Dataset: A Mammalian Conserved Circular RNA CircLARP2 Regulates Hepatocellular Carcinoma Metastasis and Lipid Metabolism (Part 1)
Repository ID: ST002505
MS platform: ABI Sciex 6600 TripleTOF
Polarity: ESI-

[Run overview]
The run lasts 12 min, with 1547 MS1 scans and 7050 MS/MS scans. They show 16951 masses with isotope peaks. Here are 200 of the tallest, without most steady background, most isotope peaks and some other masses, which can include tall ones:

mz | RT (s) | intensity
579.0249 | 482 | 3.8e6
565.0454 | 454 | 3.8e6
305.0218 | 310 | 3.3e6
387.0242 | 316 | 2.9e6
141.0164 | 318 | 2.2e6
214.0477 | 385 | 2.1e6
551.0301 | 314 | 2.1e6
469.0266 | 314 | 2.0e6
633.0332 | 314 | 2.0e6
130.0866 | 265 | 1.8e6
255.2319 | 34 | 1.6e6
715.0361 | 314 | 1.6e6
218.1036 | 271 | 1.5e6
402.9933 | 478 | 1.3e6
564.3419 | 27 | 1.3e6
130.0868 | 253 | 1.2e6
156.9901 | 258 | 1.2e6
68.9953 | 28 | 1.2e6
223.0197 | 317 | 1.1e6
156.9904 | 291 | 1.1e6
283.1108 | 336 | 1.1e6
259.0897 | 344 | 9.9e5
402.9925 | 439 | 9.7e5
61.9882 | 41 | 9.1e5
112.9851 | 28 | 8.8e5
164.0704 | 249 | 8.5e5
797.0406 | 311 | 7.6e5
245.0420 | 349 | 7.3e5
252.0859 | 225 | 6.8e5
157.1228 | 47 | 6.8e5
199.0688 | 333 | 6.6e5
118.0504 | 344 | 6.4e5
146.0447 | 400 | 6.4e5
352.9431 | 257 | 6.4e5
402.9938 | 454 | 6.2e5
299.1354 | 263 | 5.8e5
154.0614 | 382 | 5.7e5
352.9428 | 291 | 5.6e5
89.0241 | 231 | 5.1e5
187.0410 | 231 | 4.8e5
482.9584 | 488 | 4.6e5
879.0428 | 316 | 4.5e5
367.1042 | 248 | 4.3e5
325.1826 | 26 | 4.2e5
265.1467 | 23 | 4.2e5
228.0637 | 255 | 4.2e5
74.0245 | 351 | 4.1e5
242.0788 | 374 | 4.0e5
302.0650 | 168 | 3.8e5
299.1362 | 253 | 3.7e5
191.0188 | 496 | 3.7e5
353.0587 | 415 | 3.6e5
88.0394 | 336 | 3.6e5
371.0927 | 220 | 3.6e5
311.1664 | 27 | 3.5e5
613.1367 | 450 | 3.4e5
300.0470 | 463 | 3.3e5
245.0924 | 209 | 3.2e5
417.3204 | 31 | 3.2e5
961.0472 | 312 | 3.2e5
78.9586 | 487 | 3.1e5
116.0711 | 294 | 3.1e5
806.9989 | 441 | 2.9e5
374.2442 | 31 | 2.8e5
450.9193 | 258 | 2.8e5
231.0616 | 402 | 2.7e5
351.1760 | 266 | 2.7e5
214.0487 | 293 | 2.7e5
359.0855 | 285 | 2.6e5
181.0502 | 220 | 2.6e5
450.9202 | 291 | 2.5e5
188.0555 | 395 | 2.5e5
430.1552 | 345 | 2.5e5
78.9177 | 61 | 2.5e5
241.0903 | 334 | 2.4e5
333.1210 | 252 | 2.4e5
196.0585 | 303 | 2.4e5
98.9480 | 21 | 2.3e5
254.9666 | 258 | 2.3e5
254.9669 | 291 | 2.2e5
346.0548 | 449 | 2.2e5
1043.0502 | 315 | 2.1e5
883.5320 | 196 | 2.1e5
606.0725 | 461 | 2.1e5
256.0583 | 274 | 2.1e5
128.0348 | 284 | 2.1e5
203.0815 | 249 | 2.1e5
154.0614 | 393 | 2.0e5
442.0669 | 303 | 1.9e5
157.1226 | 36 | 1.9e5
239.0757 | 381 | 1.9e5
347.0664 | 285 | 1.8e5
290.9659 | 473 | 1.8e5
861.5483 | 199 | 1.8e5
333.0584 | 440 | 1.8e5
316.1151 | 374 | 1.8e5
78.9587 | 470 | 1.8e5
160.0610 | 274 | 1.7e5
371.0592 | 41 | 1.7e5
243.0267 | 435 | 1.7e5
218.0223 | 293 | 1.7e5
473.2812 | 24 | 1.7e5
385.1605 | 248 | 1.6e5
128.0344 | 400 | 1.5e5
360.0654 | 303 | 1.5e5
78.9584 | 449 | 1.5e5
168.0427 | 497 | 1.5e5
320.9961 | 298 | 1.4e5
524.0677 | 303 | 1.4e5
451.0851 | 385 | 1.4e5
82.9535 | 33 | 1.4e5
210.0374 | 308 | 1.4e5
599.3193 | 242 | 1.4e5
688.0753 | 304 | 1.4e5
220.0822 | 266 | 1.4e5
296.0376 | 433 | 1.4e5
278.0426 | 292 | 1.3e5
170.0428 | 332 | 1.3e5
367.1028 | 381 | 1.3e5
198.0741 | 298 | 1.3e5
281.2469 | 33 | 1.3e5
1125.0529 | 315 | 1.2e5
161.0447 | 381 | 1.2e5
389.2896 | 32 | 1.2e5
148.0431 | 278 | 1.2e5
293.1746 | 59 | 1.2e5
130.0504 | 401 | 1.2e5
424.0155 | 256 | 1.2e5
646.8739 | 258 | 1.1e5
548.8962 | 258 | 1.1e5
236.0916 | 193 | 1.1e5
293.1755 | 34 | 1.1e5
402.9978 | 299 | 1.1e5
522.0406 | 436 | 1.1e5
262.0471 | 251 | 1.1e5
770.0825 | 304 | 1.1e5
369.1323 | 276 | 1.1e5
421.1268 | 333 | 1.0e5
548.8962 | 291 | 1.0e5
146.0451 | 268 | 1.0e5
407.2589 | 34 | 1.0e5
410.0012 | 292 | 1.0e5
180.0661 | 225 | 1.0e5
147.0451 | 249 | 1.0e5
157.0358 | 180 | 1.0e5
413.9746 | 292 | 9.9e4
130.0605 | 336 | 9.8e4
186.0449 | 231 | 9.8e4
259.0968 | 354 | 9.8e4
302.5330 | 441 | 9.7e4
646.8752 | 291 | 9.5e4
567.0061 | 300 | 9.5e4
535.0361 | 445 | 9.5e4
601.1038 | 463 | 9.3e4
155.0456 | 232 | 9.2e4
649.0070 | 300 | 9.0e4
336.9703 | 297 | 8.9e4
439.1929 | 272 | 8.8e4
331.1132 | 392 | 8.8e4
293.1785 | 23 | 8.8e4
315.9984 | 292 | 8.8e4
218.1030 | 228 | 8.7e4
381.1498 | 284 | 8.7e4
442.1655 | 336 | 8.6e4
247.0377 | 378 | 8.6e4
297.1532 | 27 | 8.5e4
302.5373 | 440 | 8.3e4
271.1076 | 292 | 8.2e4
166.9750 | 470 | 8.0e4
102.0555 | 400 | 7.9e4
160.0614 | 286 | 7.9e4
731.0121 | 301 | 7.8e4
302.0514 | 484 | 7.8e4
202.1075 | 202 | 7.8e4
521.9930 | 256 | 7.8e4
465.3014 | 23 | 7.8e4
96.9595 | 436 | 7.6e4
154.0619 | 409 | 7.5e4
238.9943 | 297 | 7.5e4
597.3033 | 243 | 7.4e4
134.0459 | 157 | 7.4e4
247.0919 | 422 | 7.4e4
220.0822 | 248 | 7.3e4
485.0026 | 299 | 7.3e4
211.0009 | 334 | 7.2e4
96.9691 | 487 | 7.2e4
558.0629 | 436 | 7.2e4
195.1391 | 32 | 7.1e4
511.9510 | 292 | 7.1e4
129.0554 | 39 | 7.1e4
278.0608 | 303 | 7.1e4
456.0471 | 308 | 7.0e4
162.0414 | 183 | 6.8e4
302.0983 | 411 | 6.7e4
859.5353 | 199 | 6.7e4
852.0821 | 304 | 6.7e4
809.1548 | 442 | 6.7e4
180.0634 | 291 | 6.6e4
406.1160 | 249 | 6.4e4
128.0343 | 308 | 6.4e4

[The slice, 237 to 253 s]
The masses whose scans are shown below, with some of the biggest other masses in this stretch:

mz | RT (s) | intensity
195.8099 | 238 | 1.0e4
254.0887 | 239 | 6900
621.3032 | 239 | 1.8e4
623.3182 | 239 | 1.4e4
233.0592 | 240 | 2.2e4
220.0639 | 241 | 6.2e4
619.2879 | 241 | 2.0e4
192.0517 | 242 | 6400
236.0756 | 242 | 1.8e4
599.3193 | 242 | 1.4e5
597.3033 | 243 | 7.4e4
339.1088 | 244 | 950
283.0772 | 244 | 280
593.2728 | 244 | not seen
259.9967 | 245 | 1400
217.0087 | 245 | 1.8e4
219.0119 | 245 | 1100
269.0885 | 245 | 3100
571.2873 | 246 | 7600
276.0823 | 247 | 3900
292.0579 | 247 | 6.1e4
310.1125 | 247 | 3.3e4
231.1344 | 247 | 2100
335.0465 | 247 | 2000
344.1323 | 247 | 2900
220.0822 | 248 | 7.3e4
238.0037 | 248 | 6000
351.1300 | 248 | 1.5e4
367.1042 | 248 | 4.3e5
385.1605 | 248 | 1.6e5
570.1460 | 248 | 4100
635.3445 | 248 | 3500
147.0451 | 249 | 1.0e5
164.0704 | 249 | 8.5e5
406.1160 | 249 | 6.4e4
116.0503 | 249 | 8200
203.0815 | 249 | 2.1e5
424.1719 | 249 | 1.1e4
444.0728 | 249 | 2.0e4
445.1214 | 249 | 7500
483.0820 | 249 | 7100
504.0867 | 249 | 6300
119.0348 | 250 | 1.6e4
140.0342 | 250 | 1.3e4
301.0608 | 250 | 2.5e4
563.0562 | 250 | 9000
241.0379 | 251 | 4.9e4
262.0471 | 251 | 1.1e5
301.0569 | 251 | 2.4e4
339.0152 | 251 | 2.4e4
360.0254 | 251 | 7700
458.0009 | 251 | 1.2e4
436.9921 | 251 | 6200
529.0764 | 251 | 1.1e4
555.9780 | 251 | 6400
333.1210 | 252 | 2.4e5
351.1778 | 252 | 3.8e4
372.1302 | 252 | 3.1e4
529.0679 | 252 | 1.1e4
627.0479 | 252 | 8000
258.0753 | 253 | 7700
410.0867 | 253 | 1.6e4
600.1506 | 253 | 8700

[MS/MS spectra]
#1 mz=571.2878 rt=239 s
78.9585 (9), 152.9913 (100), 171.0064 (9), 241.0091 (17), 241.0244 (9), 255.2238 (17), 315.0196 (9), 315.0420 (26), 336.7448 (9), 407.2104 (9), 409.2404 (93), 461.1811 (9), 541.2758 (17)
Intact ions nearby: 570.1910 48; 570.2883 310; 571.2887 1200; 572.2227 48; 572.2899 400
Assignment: Likely the lipid LPI 16:0 (C25H49O12P, [M-H]-).
Peaks: 78.9585: O3P-; 171.0064: C3H8O6P-; 407.2104: C22H31O7-; 409.2404: C19H37O9-; 461.1811: C17H34O12P-; 541.2758: C24H46O11P- (CH2O lost)

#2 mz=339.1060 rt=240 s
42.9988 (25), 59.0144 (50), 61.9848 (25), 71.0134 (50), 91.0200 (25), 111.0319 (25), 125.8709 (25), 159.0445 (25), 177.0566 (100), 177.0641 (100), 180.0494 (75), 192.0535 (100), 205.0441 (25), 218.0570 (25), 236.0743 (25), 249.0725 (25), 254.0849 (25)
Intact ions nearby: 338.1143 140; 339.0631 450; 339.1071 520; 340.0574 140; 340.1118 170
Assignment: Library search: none. No formula scored well. By mass alone: 71.0134 C3H3O2-, 59.0144 C2H3O2-. The spectrum may be mixed.

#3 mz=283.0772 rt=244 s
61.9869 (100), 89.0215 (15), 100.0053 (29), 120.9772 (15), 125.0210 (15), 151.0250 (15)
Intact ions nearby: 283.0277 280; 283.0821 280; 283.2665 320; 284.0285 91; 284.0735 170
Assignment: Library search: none. Ranked ion formulas (unconfirmed): C8H15N2O9-, score 0.48. By mass alone: 100.0053 C3H2NO3-.

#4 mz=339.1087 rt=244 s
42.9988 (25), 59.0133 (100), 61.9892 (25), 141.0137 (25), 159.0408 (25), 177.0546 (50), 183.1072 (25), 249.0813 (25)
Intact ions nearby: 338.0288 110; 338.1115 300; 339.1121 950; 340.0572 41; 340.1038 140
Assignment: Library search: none. No formula scored well. Mass differences fit C6H10O5 to 177.0546. By mass alone: 59.0133 C2H3O2-.

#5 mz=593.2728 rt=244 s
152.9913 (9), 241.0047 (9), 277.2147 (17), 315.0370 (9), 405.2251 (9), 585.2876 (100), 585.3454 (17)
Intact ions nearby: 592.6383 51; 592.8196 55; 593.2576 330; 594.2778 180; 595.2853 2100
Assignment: Ion formula probably C27H46O12P-. Some main peaks are unassigned, so the spectrum may be mixed.

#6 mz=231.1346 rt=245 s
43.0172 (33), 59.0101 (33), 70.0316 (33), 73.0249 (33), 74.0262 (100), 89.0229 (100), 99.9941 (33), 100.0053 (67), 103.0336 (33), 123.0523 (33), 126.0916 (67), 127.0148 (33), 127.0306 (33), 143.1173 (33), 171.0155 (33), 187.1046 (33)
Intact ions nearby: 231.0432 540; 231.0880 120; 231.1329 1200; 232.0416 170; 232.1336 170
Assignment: Ion formula probably C10H19N2O4-. This scan alone may not settle the call.

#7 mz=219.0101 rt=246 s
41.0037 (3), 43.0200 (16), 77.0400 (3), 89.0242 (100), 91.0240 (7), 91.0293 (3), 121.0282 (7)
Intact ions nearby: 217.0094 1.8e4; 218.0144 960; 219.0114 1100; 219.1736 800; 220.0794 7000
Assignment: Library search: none. Ranked ion formulas (unconfirmed): C11H7O3S-, score 0.32. By mass alone: 89.0242 C3H5O3-, 43.0200 C2H3O-. The spectrum may be mixed.

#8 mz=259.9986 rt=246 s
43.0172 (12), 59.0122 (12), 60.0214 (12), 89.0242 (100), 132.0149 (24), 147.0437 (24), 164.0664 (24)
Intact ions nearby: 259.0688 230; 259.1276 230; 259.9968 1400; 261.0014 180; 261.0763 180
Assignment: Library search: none. Ranked ion formulas (unconfirmed): C9H8Cl2N3O2-, score 0.12. By mass alone: 89.0242 C3H5O3-.

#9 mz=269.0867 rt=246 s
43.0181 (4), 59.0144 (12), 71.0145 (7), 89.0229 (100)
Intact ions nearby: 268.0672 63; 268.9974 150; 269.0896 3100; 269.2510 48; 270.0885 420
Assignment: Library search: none. Ranked ion formulas (unconfirmed): C10H13N4O5-, score 0.19. Mass differences fit C6H12O6 to 89.0229. By mass alone: 71.0145 C3H3O2-, 59.0144 C2H3O2-.

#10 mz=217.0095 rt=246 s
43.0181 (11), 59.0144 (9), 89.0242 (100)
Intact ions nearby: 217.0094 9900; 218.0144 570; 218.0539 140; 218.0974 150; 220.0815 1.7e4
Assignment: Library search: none. Ranked ion formulas (unconfirmed): C8H10O3PS-, score 0.29. By mass alone: 59.0144 C2H3O2-, 43.0181 C2H3O-.

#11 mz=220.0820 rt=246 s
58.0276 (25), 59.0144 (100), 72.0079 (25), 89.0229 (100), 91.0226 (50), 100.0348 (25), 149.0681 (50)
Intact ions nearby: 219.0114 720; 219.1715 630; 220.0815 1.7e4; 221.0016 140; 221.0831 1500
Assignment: C8H14NO6-; most likely C8H15NO6 as [M-H]-. No structure assigned. Some main peaks are unassigned, so the spectrum may be mixed.

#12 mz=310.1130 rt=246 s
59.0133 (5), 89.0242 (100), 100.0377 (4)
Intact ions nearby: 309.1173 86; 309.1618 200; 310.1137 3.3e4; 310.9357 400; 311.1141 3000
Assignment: C11H20NO9-; most likely C11H21NO9 as [M-H]-. No structure assigned.
Peaks: 59.0133: C2H3O2-; 89.0242: C3H5O3-

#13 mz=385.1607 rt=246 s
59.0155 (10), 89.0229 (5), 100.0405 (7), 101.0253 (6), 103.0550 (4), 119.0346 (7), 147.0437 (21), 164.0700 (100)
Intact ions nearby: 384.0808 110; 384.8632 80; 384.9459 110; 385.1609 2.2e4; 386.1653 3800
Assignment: Ion formula probably C17H25N2O8-.
Peaks: 100.0405: C4H6NO2-; 101.0253: C4H5O3-; 103.0550: C8H7-; 119.0346: C4H7O4-; 147.0437: C9H7O2-

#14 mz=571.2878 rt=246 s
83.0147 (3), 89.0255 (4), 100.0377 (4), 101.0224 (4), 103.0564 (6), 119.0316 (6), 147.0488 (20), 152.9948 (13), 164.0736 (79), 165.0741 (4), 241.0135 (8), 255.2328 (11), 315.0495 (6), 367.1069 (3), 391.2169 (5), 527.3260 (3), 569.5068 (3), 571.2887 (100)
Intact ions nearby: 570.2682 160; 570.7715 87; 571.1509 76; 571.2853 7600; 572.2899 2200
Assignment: Level 3: LPI 16:0 | C25H49O12P | [M-H]-. The spectrum gives chain length, not branching or attachment site.
Peaks: 89.0255: C3H5O3-; 103.0564: C8H7-; 152.9948: C3H6O5P-; 255.2328: C16H31O2-; 315.0495: C9H16O10P-; 571.2887: C25H48O12P- (precursor)

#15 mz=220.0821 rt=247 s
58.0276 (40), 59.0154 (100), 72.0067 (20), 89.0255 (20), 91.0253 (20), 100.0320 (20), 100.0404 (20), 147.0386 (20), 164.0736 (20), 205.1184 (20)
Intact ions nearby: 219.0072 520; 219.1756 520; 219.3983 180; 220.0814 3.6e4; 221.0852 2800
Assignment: C8H14NO6-; most likely C8H15NO6 as [M-H]-. No structure assigned. Some main peaks are unassigned, so the spectrum may be mixed.

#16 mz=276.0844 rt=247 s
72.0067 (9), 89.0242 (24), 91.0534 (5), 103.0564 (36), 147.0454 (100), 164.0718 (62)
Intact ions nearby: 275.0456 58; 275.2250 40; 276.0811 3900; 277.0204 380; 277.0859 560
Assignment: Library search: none. No formula scored well. By mass alone: 103.0564 C8H7-, 89.0242 C3H5O3-.

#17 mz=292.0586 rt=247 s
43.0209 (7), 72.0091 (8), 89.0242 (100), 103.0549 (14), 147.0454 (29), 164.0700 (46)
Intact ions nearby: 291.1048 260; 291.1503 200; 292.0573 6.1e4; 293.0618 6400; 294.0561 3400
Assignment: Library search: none. Ranked ion formulas (unconfirmed): C10H15NO7P-, score 0.85. If right, neutral C10H16NO7P, [M-H]-. If C10H15NO7P-: fragment formulas: 147.0454 C9H7O2-, 103.0549 C8H7-, 89.0242 C3H5O3-, 72.0091 C2H2NO2-.

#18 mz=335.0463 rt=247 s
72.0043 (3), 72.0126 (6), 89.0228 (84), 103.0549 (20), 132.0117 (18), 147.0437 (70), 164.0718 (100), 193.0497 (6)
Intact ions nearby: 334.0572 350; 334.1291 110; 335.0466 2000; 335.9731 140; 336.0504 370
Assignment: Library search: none. Ranked ion formulas (unconfirmed): C13H11N4O5S-, score 0.13.

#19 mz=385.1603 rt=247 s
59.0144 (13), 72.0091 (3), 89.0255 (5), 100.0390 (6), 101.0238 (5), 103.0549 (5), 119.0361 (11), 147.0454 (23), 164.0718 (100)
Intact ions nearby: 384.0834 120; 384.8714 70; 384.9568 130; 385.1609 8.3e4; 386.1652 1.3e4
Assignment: Ion formula probably C17H25N2O8-.
Peaks: 59.0144: C2H3O2-; 89.0255: C3H5O3-; 100.0390: C4H6NO2-; 101.0238: C4H5O3-; 103.0549: C8H7-; 119.0361: C4H7O4-; 147.0454: C9H7O2-; 164.0718: C9H10NO2-

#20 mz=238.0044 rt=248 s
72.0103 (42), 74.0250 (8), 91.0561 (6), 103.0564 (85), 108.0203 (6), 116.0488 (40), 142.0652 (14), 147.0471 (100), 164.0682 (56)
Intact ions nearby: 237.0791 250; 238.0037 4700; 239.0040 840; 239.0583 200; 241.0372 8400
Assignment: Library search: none. No formula scored well. By mass alone: 74.0250 C2H4NO2-, 72.0103 C2H2NO2-.

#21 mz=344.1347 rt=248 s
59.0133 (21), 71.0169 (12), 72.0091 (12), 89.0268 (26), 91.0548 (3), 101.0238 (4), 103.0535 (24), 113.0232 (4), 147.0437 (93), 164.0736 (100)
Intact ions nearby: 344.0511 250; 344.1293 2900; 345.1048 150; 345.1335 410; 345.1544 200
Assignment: Ion formula C15H22NO8-; adduct and structure open.
Possible structures for C15H23NO8 [M-H]- (probability): NC(Cc1ccccc1)C(=O)OC(O)C(O)C(O)C(O)C(O)CO 0.34; O=C(O)C(Cc1ccccc1)NC(O)C(O)C(O)C(O)C(O)CO 0.08; something else 0.58
Peaks: 59.0133: C2H3O2-; 72.0091: C2H2NO2-; 147.0437: C9H7O2-

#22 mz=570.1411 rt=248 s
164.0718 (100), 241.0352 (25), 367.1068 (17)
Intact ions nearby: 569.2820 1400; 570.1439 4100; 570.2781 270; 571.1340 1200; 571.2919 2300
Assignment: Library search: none. Ranked ion formulas (unconfirmed): C17H33NO18P-, score 0.48.

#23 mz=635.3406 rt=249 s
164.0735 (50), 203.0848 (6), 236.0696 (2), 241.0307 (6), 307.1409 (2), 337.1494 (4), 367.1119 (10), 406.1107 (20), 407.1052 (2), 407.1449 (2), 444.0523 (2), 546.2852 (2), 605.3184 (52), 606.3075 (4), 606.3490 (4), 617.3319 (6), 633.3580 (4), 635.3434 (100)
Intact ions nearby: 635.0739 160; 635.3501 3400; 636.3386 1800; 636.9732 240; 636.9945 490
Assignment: Formula only (level 4): C36H46F2N4O4, [M-H]-.
Peaks: 164.0735: C6H11FNO3-; 617.3319: C36H43F2N4O3- (H2O lost); 635.3434: C36H45F2N4O4- (precursor)

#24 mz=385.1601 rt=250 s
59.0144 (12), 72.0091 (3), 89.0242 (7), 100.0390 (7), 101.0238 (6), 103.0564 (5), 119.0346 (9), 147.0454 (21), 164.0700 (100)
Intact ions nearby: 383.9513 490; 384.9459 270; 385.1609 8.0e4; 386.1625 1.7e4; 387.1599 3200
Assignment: Ion formula probably C17H25N2O8-.
Peaks: 59.0144: C2H3O2-; 89.0242: C3H5O3-; 100.0390: C4H6NO2-; 101.0238: C4H5O3-; 103.0564: C8H7-; 119.0346: C4H7O4-; 147.0454: C9H7O2-

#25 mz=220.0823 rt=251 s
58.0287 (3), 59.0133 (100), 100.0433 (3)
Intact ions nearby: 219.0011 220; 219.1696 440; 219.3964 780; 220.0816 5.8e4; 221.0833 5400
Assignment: Ion formula C8H14NO6-; adduct and structure open.
Peaks: 59.0133: C2H3O2-

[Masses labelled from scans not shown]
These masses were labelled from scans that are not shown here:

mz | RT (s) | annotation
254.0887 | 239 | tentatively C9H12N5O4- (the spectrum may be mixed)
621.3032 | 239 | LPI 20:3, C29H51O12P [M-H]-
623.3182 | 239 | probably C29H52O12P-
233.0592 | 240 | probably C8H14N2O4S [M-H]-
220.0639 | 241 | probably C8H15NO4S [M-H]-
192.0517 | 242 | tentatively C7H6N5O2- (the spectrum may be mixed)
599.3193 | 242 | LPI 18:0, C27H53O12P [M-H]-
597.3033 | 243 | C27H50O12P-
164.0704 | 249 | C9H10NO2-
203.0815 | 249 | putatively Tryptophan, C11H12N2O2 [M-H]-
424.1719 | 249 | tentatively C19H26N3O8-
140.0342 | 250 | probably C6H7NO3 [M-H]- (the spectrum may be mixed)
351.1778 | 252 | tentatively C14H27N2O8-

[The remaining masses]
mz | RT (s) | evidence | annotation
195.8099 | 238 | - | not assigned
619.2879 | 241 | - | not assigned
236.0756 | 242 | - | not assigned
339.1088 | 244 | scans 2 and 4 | not assigned
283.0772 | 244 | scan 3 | not assigned
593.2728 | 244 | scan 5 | tentatively C27H46O12P- (the spectrum may be mixed) (not in the survey scan, so doubtful)
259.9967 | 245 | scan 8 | not assigned
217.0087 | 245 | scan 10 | not assigned
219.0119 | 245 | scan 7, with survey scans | probably an isotope peak of 217.0087
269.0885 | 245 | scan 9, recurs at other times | not assigned (perhaps background, or a peak's tail)
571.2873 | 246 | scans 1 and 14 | likely LPI 16:0, C25H49O12P [M-H]-
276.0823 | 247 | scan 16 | not assigned
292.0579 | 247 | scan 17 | not assigned
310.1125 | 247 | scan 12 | probably C11H21NO9 [M-H]-
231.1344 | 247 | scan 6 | tentatively C10H19N2O4-
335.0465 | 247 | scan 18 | not assigned
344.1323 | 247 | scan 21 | C15H22NO8-
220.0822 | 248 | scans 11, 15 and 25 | probably C8H15NO6 [M-H]- (the spectrum may be mixed)
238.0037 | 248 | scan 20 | not assigned
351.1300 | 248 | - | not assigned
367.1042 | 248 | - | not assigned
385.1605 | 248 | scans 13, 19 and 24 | tentatively C17H25N2O8-
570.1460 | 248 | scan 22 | not assigned
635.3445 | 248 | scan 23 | probably C36H46F2N4O4 [M-H]-
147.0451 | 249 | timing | probably an in-source fragment of the molecule that gives 385.1605 (tentatively C17H25N2O8-)
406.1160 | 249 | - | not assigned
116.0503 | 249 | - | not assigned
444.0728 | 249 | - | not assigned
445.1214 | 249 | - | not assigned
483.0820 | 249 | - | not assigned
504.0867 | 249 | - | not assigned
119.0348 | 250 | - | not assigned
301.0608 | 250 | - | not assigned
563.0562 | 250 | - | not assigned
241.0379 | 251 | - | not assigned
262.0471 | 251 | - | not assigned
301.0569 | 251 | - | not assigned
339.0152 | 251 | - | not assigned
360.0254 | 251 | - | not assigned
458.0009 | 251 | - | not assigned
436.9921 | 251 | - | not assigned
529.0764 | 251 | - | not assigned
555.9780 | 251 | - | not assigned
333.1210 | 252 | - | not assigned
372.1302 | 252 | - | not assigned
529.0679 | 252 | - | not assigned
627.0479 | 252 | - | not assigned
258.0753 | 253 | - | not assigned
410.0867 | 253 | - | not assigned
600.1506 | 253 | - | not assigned